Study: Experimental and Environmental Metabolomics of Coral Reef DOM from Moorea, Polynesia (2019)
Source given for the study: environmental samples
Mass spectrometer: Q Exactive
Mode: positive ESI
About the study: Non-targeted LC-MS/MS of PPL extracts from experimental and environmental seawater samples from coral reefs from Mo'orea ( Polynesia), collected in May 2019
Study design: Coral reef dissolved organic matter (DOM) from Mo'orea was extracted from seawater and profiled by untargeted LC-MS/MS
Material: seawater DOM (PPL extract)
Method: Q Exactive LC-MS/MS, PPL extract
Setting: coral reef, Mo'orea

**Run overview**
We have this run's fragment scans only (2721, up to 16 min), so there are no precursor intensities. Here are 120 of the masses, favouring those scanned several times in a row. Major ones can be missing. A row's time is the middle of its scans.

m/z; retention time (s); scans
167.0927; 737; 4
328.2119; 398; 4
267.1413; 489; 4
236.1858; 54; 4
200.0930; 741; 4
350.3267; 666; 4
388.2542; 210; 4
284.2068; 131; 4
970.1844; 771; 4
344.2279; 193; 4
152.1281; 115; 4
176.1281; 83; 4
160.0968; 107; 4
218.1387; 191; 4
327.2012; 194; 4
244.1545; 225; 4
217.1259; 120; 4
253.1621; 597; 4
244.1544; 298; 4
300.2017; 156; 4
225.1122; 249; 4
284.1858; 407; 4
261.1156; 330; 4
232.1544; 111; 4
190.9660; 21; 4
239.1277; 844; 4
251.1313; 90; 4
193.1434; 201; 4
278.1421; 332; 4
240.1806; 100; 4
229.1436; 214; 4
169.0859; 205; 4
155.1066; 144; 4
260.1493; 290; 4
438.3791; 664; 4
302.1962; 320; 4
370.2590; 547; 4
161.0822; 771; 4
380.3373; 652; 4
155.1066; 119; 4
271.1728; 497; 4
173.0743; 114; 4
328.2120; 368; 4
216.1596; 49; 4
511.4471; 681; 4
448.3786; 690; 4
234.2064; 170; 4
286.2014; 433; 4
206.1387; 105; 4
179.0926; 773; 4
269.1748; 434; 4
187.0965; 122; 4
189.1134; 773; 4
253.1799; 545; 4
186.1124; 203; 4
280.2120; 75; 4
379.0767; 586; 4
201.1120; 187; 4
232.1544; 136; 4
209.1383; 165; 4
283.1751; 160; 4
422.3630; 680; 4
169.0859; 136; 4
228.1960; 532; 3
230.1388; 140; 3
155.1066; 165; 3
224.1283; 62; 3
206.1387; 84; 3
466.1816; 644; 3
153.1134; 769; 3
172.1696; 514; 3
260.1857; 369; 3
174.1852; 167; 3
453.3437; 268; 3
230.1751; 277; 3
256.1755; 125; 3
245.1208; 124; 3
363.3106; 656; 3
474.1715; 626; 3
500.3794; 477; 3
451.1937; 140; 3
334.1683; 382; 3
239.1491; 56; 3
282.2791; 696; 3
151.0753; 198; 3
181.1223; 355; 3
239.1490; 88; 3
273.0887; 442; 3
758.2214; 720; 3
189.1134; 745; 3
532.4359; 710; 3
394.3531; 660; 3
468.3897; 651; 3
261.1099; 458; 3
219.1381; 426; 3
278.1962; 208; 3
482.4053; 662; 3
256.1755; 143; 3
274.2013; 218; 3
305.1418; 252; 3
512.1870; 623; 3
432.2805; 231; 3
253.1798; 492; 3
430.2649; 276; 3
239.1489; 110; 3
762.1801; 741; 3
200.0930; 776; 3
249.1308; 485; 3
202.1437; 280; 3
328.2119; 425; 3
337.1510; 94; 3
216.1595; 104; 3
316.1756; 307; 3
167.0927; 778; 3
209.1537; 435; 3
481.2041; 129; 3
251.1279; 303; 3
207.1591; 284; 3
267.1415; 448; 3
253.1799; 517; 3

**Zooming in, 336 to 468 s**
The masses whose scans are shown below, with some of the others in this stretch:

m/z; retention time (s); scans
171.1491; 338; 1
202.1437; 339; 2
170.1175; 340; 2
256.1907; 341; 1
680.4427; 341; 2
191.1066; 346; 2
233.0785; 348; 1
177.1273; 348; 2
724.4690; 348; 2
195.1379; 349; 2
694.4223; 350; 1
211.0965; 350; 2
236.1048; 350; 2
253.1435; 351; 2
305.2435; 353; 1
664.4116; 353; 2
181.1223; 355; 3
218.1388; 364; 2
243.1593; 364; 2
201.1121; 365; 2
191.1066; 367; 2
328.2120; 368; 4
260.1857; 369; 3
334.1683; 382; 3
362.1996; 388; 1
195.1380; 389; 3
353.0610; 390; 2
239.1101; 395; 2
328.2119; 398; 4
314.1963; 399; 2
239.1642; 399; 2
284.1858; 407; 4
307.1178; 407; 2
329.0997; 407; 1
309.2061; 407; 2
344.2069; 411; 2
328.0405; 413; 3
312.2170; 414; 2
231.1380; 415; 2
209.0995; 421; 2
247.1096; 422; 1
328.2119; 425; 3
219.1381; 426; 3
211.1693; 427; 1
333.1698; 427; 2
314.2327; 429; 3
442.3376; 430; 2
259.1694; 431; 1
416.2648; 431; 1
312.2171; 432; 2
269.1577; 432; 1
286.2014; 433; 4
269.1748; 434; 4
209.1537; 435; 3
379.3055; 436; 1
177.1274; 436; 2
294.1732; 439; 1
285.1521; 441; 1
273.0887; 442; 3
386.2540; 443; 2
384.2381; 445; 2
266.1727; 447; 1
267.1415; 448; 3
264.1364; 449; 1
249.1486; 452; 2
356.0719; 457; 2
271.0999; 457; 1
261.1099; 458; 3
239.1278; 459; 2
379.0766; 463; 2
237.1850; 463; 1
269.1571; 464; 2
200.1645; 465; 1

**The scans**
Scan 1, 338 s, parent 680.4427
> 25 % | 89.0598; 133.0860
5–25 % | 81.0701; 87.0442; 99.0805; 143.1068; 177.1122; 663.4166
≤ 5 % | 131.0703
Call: Ion C30H66NO15+, likely [M+NH4]+ of C30H62O15; structure open. (p = 0.85). Class: Organooxygen compounds.
Chance of each structure for C30H62O15 [M+NH4]+: 0.43 CCOCCOCCOCCOCCOCCOCCOCCOCCOCCOCCOCCOCCOCCOCCO; 0.17 OCCOCCOCCOCCOCCOCCOCCCCOCCOCCOCCOCCOCCOCCOCCO; 0.40 none of these
Assigned peaks: 663.4166: C30H63O15+ (NH3 lost); 177.1122: C8H17O4+; 143.1068: C8H15O2+; 131.0703: C6H11O3+; 99.0805: C6H11O+; 89.0598: C4H9O2+; 87.0442: C4H7O2+; 81.0701: C6H9+

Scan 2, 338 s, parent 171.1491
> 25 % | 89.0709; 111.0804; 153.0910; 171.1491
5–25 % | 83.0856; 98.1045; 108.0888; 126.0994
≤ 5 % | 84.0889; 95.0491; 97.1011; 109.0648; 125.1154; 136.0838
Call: Ion C9H19N2O+, likely [M+H]+ of C9H18N2O; structure open. (p = 0.81).
Assigned peaks: 171.1491: C9H19N2O+ (precursor); 111.0804: C7H11O+ (C2H8N2 lost); 97.1011: C7H13+ (C2H6N2O lost); 89.0709: C3H9N2O+ (C6H10 lost); 83.0856: C6H11+ (C3H8N2O lost)

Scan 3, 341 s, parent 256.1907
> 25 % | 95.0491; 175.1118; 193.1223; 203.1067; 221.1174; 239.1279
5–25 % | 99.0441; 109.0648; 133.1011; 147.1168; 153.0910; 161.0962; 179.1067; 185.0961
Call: Ion C14H26NO3+, likely [M+NH4]+ of C14H22O3; structure open. Some main peaks are unassigned, so the spectrum may be mixed.

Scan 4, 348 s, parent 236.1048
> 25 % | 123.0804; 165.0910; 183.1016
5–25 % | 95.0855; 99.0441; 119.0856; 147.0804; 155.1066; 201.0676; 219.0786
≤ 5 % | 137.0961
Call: The ion is C10H19ClNO3+. (p = 0.97).
Assigned peaks: 219.0786: C10H16ClO3+ (NH3 lost); 201.0676: C10H14ClO2+ (H2O + NH3 lost); 155.1066: C9H15O2+ (CH4ClNO lost); 137.0961: C9H13O+; 119.0856: C9H11+; 99.0441: C5H7O2+; 95.0855: C7H11+

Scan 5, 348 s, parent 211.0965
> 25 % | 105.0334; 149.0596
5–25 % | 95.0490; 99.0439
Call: [M+H]+ of C11H14O4, probably 2-(2-Hydroxyethoxy)ethyl benzoate, O=C(OCCOCCO)c1ccccc1. (p = 0.74).
Chance of each structure for C11H14O4 [M+H]+: 0.74 2-(2-Hydroxyethoxy)ethyl benzoate, O=C(OCCOCCO)c1ccccc1; 0.26 none of these
Assigned peaks: 149.0596: C9H9O2+ (piece *CCOC(=O)c1ccccc1); 105.0334: C7H5O+ benzoyl; 99.0439: C5H7O2+; 95.0490: C6H7O+

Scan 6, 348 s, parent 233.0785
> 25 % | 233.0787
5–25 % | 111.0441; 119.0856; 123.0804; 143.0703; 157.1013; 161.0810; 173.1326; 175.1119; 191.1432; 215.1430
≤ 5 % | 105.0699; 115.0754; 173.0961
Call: Comes out with scan 5, and the two masses fit one molecule, C11H14O4, as [M+H]+ there and [M+Na]+ here. The ion is then C11H14NaO4+.
Assigned peaks: 233.0787: C11H14NaO4+ (precursor); 161.0810: C7H13O4+ (C4HNa lost); 143.0703: C7H11O3+ (C4H3NaO lost); 119.0856: C9H11+; 115.0754: C6H11O2+; 111.0441: C6H7O2+; 105.0699: C8H9+

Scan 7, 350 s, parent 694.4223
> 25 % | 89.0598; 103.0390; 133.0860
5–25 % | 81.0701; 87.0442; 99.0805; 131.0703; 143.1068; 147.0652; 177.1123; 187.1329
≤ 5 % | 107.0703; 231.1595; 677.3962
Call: Ion C30H64NO16+, likely [M+NH4]+ of C30H60O16; structure open. (p = 0.80).
Assigned peaks: 677.3962: C30H61O16+ (NH3 lost); 231.1595: C12H23O4+; 187.1329: C10H19O3+; 177.1123: C8H17O4+; 147.0652: C6H11O4+; 143.1068: C8H15O2+; 131.0703: C6H11O3+; 107.0703: C4H11O3+; 103.0390: C4H7O3+; 99.0805: C6H11O+; 89.0598: C4H9O2+; 87.0442: C4H7O2+; 81.0701: C6H9+

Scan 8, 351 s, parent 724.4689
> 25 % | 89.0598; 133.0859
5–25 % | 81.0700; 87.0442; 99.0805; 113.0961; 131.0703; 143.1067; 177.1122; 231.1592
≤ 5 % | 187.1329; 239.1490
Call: Ion formula probably C32H70NO16+. (p = 0.59).
Chance of each structure for C32H66O16 [M+NH4]+: 0.11 OCCOCCOCCOCCOCCOCCOCCOCCCCOCCOCCOCCOCCOCCOCCOCCO (in silico); 0.04 CCOCCOCCOCCOCCOCCOCCOCCOCCOCCOCCOCCOCCOCCOCCOCCO; 0.85 none of these
Assigned peaks: 239.1490: C10H23O6+; 231.1592: C12H23O4+; 187.1329: C10H19O3+; 177.1122: C8H17O4+; 143.1067: C8H15O2+; 131.0703: C6H11O3+; 113.0961: C7H13O+; 99.0805: C6H11O+; 89.0598: C4H9O2+; 87.0442: C4H7O2+; 81.0700: C6H9+

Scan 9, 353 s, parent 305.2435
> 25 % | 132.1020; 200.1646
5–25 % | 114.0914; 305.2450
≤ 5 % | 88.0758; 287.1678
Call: Ion C15H33N2O4+, likely [M+H]+ of C15H32N2O4; structure open. (p = 0.93). Class: Carboxylic acids and derivatives.
Assigned peaks: 305.2450: C15H33N2O4+ (precursor); 200.1646: C11H22NO2+; 132.1020: C6H14NO2+; 114.0914: C6H12NO+; 88.0758: C4H10NO+

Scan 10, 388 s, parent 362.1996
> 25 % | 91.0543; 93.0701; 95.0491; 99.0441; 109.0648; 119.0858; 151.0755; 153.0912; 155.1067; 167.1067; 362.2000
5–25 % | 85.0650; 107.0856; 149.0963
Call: Ion formula probably C17H32NO5S+. (p = 0.57).
Assigned peaks: 362.2000: C17H32NO5S+ (precursor); 167.1067: C10H15O2+; 155.1067: C9H15O2+; 153.0912: C9H13O2+; 151.0755: C9H11O2+; 149.0963: C10H13O+; 119.0858: C9H11+; 109.0648: C7H9O+; 107.0856: C8H11+; 99.0441: C5H7O2+; 95.0491: C6H7O+; 93.0701: C7H9+; 91.0543: C7H7+; 85.0650: C5H9O+

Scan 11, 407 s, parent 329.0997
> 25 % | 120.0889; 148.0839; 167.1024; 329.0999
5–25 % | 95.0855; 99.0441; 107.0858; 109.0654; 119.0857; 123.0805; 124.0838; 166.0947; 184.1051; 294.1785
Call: Ion formula probably C13H22KO7+. This ion alone may not settle the call. Some main peaks are unassigned, so the spectrum may be mixed.

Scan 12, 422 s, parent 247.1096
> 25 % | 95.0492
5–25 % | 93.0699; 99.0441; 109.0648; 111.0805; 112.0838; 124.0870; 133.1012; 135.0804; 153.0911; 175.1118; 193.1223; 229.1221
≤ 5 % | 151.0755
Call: Small ions: 153.0911 C9H13O2+, 135.0804 C9H11O+, 111.0805 C7H11O+, 109.0648 C7H9O+, 99.0441 C5H7O2+, 95.0492 C6H7O+, 93.0699 C7H9+. Formula candidates: C13H20KO2+, score 0.09.

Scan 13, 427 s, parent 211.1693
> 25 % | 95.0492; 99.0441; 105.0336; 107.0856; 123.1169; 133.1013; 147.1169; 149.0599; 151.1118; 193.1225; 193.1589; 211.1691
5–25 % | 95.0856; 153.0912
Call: Ion C13H23O2+, likely [M+H]+ of C13H22O2; structure open. (p = 0.82).
Assigned peaks: 211.1691: C13H23O2+ (precursor); 193.1589: C13H21O+ (H2O lost); 153.0912: C9H13O2+ (C4H10 lost); 151.1118: C10H15O+ (C3H8O lost); 147.1169: C11H15+; 123.1169: C9H15+ (C4H8O2 lost); 107.0856: C8H11+; 99.0441: C5H7O2+; 95.0856: C7H11+; 95.0492: C6H7O+

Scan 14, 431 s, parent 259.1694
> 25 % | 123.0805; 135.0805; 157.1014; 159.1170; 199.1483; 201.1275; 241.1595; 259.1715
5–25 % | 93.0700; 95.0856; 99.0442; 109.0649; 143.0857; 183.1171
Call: Neutral losses: H2O to 241.1595, C2H4O2 to 199.1483. Small ions: 159.1170 C12H15+, 157.1014 C12H13+, 143.0857 C11H11+, 135.0805 C9H11O+, 109.0649 C7H9O+, 99.0442 C5H7O2+, 95.0856 C7H11+, 93.0700 C7H9+.

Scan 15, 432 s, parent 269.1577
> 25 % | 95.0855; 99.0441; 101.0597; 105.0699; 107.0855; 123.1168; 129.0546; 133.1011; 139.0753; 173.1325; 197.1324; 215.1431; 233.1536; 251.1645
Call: Ion formula probably C15H25O2S+. This scan alone may not settle the call. (p = 0.69).
Assigned peaks: 233.1536: C15H21O2+; 215.1431: C15H19O+; 197.1324: C15H17+; 173.1325: C13H17+; 139.0753: C8H11O2+; 123.1168: C9H15+; 107.0855: C8H11+; 105.0699: C8H9+; 101.0597: C5H9O2+; 99.0441: C5H7O2+; 95.0855: C7H11+

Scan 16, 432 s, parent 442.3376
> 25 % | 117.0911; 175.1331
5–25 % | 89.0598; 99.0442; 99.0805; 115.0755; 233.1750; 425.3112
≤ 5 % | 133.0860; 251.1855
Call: Likely PPG (7), CC(O)COC(C)COC(C)COC(C)COC(C)COC(C)COC(C)CO or a close isomer (C21H44O8, [M+NH4]+). (p = 0.78). Class: Organooxygen compounds.
Chance of each structure for C21H44O8 [M+NH4]+: 0.43 PPG (7), CC(O)COC(C)COC(C)COC(C)COC(C)COC(C)COC(C)CO; 0.10 OCCCOCCCOCCCOCCCOCCCOCCCOCCCO; 0.07 CC(O)COCC(C)OCC(C)OCC(C)OCC(C)OCC(C)OCC(C)O; 0.40 none of these
Assigned peaks: 425.3112: C21H45O8+ (NH3 lost); 251.1855: C12H27O5+; 233.1750: C12H25O4+; 175.1331: C9H19O3+; 117.0911: C6H13O2+; 115.0755: C6H11O2+; 99.0805: C6H11O+; 99.0442: C5H7O2+; 89.0598: C4H9O2+

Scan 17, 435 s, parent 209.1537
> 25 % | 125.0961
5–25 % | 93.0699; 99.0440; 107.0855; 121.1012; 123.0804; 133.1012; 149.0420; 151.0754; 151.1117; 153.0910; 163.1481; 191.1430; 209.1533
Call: The ion is C13H21O2+. This scan alone may not settle the call. (p = 0.98).
Assigned peaks: 209.1533: C13H21O2+ (precursor); 191.1430: C13H19O+ (H2O lost); 163.1481: C12H19+ (CH2O2 lost); 153.0910: C9H13O2+ (C4H8 lost); 151.1117: C10H15O+ (C3H6O lost); 151.0754: C9H11O2+ (C4H10 lost); 125.0961: C8H13O+ (C5H8O lost); 107.0855: C8H11+; 99.0440: C5H7O2+; 93.0699: C7H9+

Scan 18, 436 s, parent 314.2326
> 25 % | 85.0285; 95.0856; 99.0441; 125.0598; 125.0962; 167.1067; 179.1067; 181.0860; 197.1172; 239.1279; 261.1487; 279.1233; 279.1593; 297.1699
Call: Ion formula probably C17H32NO4+. This scan alone may not settle the call. (p = 0.80).
Assigned peaks: 197.1172: C11H17O3+; 167.1067: C10H15O2+; 125.0962: C8H13O+; 125.0598: C7H9O2+; 99.0441: C5H7O2+; 95.0856: C7H11+; 85.0285: C4H5O2+

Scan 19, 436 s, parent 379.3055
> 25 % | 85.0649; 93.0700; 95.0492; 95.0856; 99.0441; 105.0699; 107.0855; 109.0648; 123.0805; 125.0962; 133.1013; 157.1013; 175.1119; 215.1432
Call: Ion formula probably C20H43O6+. This spectrum alone may not be enough to confirm it. (p = 0.72).
Chance of each structure for C20H42O6 [M+H]+: 0.24 2-[2-[2-[2-(2-decoxyethoxy)ethoxy]ethoxy]ethoxy]ethanol, CCCCCCCCCCOCCOCCOCCOCCOCCO; 0.76 none of these
Assigned peaks: 175.1119: C12H15O+; 157.1013: C12H13+; 125.0962: C8H13O+; 109.0648: C7H9O+; 107.0855: C8H11+; 105.0699: C8H9+; 99.0441: C5H7O2+; 95.0856: C7H11+; 95.0492: C6H7O+; 93.0700: C7H9+; 85.0649: C5H9O+

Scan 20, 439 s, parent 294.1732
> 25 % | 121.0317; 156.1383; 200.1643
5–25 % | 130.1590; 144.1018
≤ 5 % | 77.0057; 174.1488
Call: Ion C13H28NO4S+, likely [M+H]+ of C13H27NO4S; structure open. (p = 0.85).
Assigned peaks: 200.1643: C11H22NO2+ (C2H6O2S lost); 174.1488: C9H20NO2+; 156.1383: C9H18NO+; 144.1018: C7H14NO2+; 130.1590: C8H20N+; 121.0317: C4H9O2S+; 77.0057: C2H5OS+

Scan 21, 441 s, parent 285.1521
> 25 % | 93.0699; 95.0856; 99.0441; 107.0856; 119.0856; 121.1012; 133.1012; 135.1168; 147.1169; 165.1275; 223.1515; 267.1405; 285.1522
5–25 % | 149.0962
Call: Ion C15H25O3S+, likely [M+H]+ of C15H24O3S; structure open. (p = 0.89).
Assigned peaks: 285.1522: C15H25O3S+ (precursor); 267.1405: C15H23O2S+ (H2O lost); 223.1515: C14H23S+ (CH2O3 lost); 165.1275: C11H17O+; 149.0962: C10H13O+; 147.1169: C11H15+; 135.1168: C10H15+; 119.0856: C9H11+; 107.0856: C8H11+; 99.0441: C5H7O2+; 95.0856: C7H11+; 93.0699: C7H9+

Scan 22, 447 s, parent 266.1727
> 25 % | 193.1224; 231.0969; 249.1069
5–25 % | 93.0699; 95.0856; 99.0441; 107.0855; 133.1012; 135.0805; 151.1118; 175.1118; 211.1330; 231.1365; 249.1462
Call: Small ions: 99.0441 C5H7O2+, 95.0856 C7H11+.

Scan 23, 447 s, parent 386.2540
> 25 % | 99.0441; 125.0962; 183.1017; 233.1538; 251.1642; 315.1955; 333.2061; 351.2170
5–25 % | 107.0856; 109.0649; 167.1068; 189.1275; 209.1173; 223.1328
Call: Ion formula probably C20H36NO6+. (p = 0.85).
Assigned peaks: 351.2170: C20H31O5+ (H2O + NH3 lost); 333.2061: C20H29O4+ (2 H2O + NH3 lost); 315.1955: C20H27O3+; 251.1642: C15H23O3+; 223.1328: C13H19O3+; 209.1173: C12H17O3+; 189.1275: C13H17O+; 183.1017: C10H15O3+; 167.1068: C10H15O2+; 125.0962: C8H13O+; 109.0649: C7H9O+; 107.0856: C8H11+; 99.0441: C5H7O2+

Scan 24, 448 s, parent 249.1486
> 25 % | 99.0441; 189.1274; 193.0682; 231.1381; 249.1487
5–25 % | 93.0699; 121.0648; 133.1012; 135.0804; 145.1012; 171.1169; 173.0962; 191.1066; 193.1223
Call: Ion C15H21O3+, likely [M+H]+ of C15H20O3; structure open. (p = 0.78).
Assigned peaks: 249.1487: C15H21O3+ (precursor); 231.1381: C15H19O2+ (H2O lost); 193.1223: C12H17O2+ (C3H4O lost); 191.1066: C12H15O2+ (C3H6O lost); 189.1274: C13H17O+ (C2H4O2 lost); 173.0962: C12H13O+ (C3H8O2 lost); 171.1169: C13H15+ (C2H6O3 lost); 145.1012: C11H13+; 135.0804: C9H11O+; 121.0648: C8H9O+; 99.0441: C5H7O2+; 93.0699: C7H9+

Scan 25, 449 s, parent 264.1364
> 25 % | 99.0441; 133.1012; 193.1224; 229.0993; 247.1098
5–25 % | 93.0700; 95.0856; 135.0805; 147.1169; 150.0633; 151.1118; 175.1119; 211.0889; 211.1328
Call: Ion formula probably C13H23KNO2+. This ion alone may not settle the call. (p = 0.88).
Assigned peaks: 247.1098: C13H20KO2+ (NH3 lost); 229.0993: C13H18KO+ (H2O + NH3 lost); 211.0889: C13H16K+ (2 H2O + NH3 lost); 193.1224: C12H17O2+; 175.1119: C12H15O+; 151.1118: C10H15O+; 147.1169: C11H15+; 135.0805: C9H11O+; 99.0441: C5H7O2+; 95.0856: C7H11+; 93.0700: C7H9+

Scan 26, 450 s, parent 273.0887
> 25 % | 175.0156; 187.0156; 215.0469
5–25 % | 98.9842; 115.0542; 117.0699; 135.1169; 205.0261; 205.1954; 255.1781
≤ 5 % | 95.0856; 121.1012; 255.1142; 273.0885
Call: Ion formula probably C12H18O5P+. (p = 0.78).
Assigned peaks: 273.0885: C12H18O5P+ (precursor); 215.0469: C9H12O4P+ (C3H6O lost); 205.0261: C7H10O5P+ (C5H8 lost); 187.0156: C7H8O4P+ (C5H10O lost); 175.0156: C6H8O4P+ (C6H10O lost); 135.1169: C10H15+; 117.0699: C9H9+; 115.0542: C9H7+; 98.9842: H4O4P+; 95.0856: C7H11+

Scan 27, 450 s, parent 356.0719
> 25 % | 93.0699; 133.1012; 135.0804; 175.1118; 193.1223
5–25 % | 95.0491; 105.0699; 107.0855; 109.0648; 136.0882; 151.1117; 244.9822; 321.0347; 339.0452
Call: Neutral losses: NH3 to 339.0452, H2O + NH3 to 321.0347. Small ions: 151.1117 C10H15O+, 135.0804 C9H11O+, 109.0648 C7H9O+, 107.0855 C8H11+, 105.0699 C8H9+, 95.0491 C6H7O+, 93.0699 C7H9+. Formula candidates: C16H19ClNO4S+, score 0.45.

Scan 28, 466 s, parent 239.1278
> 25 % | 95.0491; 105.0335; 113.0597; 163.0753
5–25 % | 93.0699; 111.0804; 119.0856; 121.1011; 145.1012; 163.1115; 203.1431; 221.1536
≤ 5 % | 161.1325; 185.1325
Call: Ion C13H19O4+, likely [M+H]+ of C13H18O4; structure open. (p = 0.96). Class: Benzene and substituted derivatives.
Assigned peaks: 163.1115: C11H15O+ (C2H4O3 lost); 163.0753: C10H11O2+ (C3H8O2 lost); 161.1325: C12H17+ (CH2O4 lost); 145.1012: C11H13+ (C2H6O4 lost); 119.0856: C9H11+; 113.0597: C6H9O2+; 111.0804: C7H11O+; 105.0335: C7H5O+; 95.0491: C6H7O+; 93.0699: C7H9+

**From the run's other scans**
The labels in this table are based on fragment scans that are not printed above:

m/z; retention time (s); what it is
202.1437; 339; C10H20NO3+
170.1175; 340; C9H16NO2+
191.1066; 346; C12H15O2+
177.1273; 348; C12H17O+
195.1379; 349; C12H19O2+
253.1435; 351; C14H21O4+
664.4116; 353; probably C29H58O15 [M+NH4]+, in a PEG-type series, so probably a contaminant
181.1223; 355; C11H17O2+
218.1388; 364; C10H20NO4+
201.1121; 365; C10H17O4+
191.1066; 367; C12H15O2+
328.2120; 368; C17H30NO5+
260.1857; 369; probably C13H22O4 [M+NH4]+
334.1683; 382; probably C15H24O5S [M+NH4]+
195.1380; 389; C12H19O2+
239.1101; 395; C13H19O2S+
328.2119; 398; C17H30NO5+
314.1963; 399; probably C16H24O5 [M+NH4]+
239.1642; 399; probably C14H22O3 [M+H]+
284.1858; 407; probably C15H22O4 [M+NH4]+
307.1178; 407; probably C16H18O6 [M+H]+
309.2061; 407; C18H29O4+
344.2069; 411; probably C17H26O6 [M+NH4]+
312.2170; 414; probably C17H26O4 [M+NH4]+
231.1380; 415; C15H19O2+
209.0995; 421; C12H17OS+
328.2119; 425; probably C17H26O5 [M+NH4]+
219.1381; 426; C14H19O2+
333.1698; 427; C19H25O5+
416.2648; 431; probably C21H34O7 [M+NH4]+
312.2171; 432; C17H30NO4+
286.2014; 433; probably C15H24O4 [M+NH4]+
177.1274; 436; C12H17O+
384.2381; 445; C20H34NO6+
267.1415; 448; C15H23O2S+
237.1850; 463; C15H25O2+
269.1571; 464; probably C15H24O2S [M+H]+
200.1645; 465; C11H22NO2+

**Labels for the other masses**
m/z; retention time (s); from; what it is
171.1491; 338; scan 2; probably C9H18N2O [M+H]+
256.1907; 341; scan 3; probably C14H22O3 [M+NH4]+ (the spectrum may be mixed)
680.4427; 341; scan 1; probably C30H62O15 [M+NH4]+, in a PEG-type series, so probably a contaminant
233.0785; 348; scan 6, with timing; probably [M+Na]+ of the molecule that gives 211.0965 (likely 2-(2-Hydroxyethoxy)ethyl benzoate), usually a lab contaminant
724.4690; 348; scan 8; tentatively C32H70NO16+, in a PEG-type series, so probably a contaminant
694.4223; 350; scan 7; probably C30H60O16 [M+NH4]+
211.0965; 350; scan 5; likely 2-(2-Hydroxyethoxy)ethyl benzoate, C11H14O4 [M+H]+, usually a lab contaminant
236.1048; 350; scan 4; C10H19ClNO3+
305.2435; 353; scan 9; probably C15H32N2O4 [M+H]+
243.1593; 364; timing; probably [M+H]+ of the molecule that gives 260.1857 (C13H22O4)
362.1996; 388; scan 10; tentatively C17H32NO5S+
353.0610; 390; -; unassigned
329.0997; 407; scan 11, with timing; tentatively C13H22KO7+ (the spectrum may be mixed), though it may just be [M+Na]+ of the molecule that gives 307.1178 (C16H18O6)
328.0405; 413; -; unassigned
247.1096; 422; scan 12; unassigned
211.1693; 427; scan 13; probably C13H22O2 [M+H]+
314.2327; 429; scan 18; tentatively C17H32NO4+
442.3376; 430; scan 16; likely PPG (7) or an isomer, C21H44O8 [M+NH4]+, usually a lab contaminant
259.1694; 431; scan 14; unassigned
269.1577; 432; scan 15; tentatively C15H25O2S+
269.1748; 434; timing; probably [M+H]+ of the molecule that gives 286.2014 (C15H24O4)
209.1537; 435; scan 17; probably C13H21O2+
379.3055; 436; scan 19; tentatively C20H43O6+
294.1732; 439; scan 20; probably C13H27NO4S [M+H]+
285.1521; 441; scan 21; probably C15H24O3S [M+H]+
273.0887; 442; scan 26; tentatively C12H18O5P+
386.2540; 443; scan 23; tentatively C20H36NO6+
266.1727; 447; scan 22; unassigned
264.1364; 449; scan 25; tentatively C13H23KNO2+
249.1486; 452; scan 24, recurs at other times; probably C15H20O3 [M+H]+ (perhaps background, or a peak's tail)
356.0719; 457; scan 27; unassigned
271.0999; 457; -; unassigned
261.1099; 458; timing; probably [M+Na]+ of the molecule that gives 239.1278 (C13H18O4)
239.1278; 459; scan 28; probably C13H18O4 [M+H]+
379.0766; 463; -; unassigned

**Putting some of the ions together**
- At 350 s, 2 masses probably come from one molecule, likely 2-(2-Hydroxyethoxy)ethyl benzoate (C11H14O4), usually a lab contaminant: 211.0965 [M+H]+ and 233.0785 [M+Na]+.
- At 369 s, 2 masses probably come from one molecule, C13H22O4: 260.1857 [M+NH4]+ and 243.1593 [M+H]+.
- At 433 s, 2 masses probably come from one molecule, C15H24O4: 286.2014 [M+NH4]+ and 269.1748 [M+H]+.
- At 459 s, 2 masses probably come from one molecule, C13H18O4: 239.1278 [M+H]+ and 261.1099 [M+Na]+.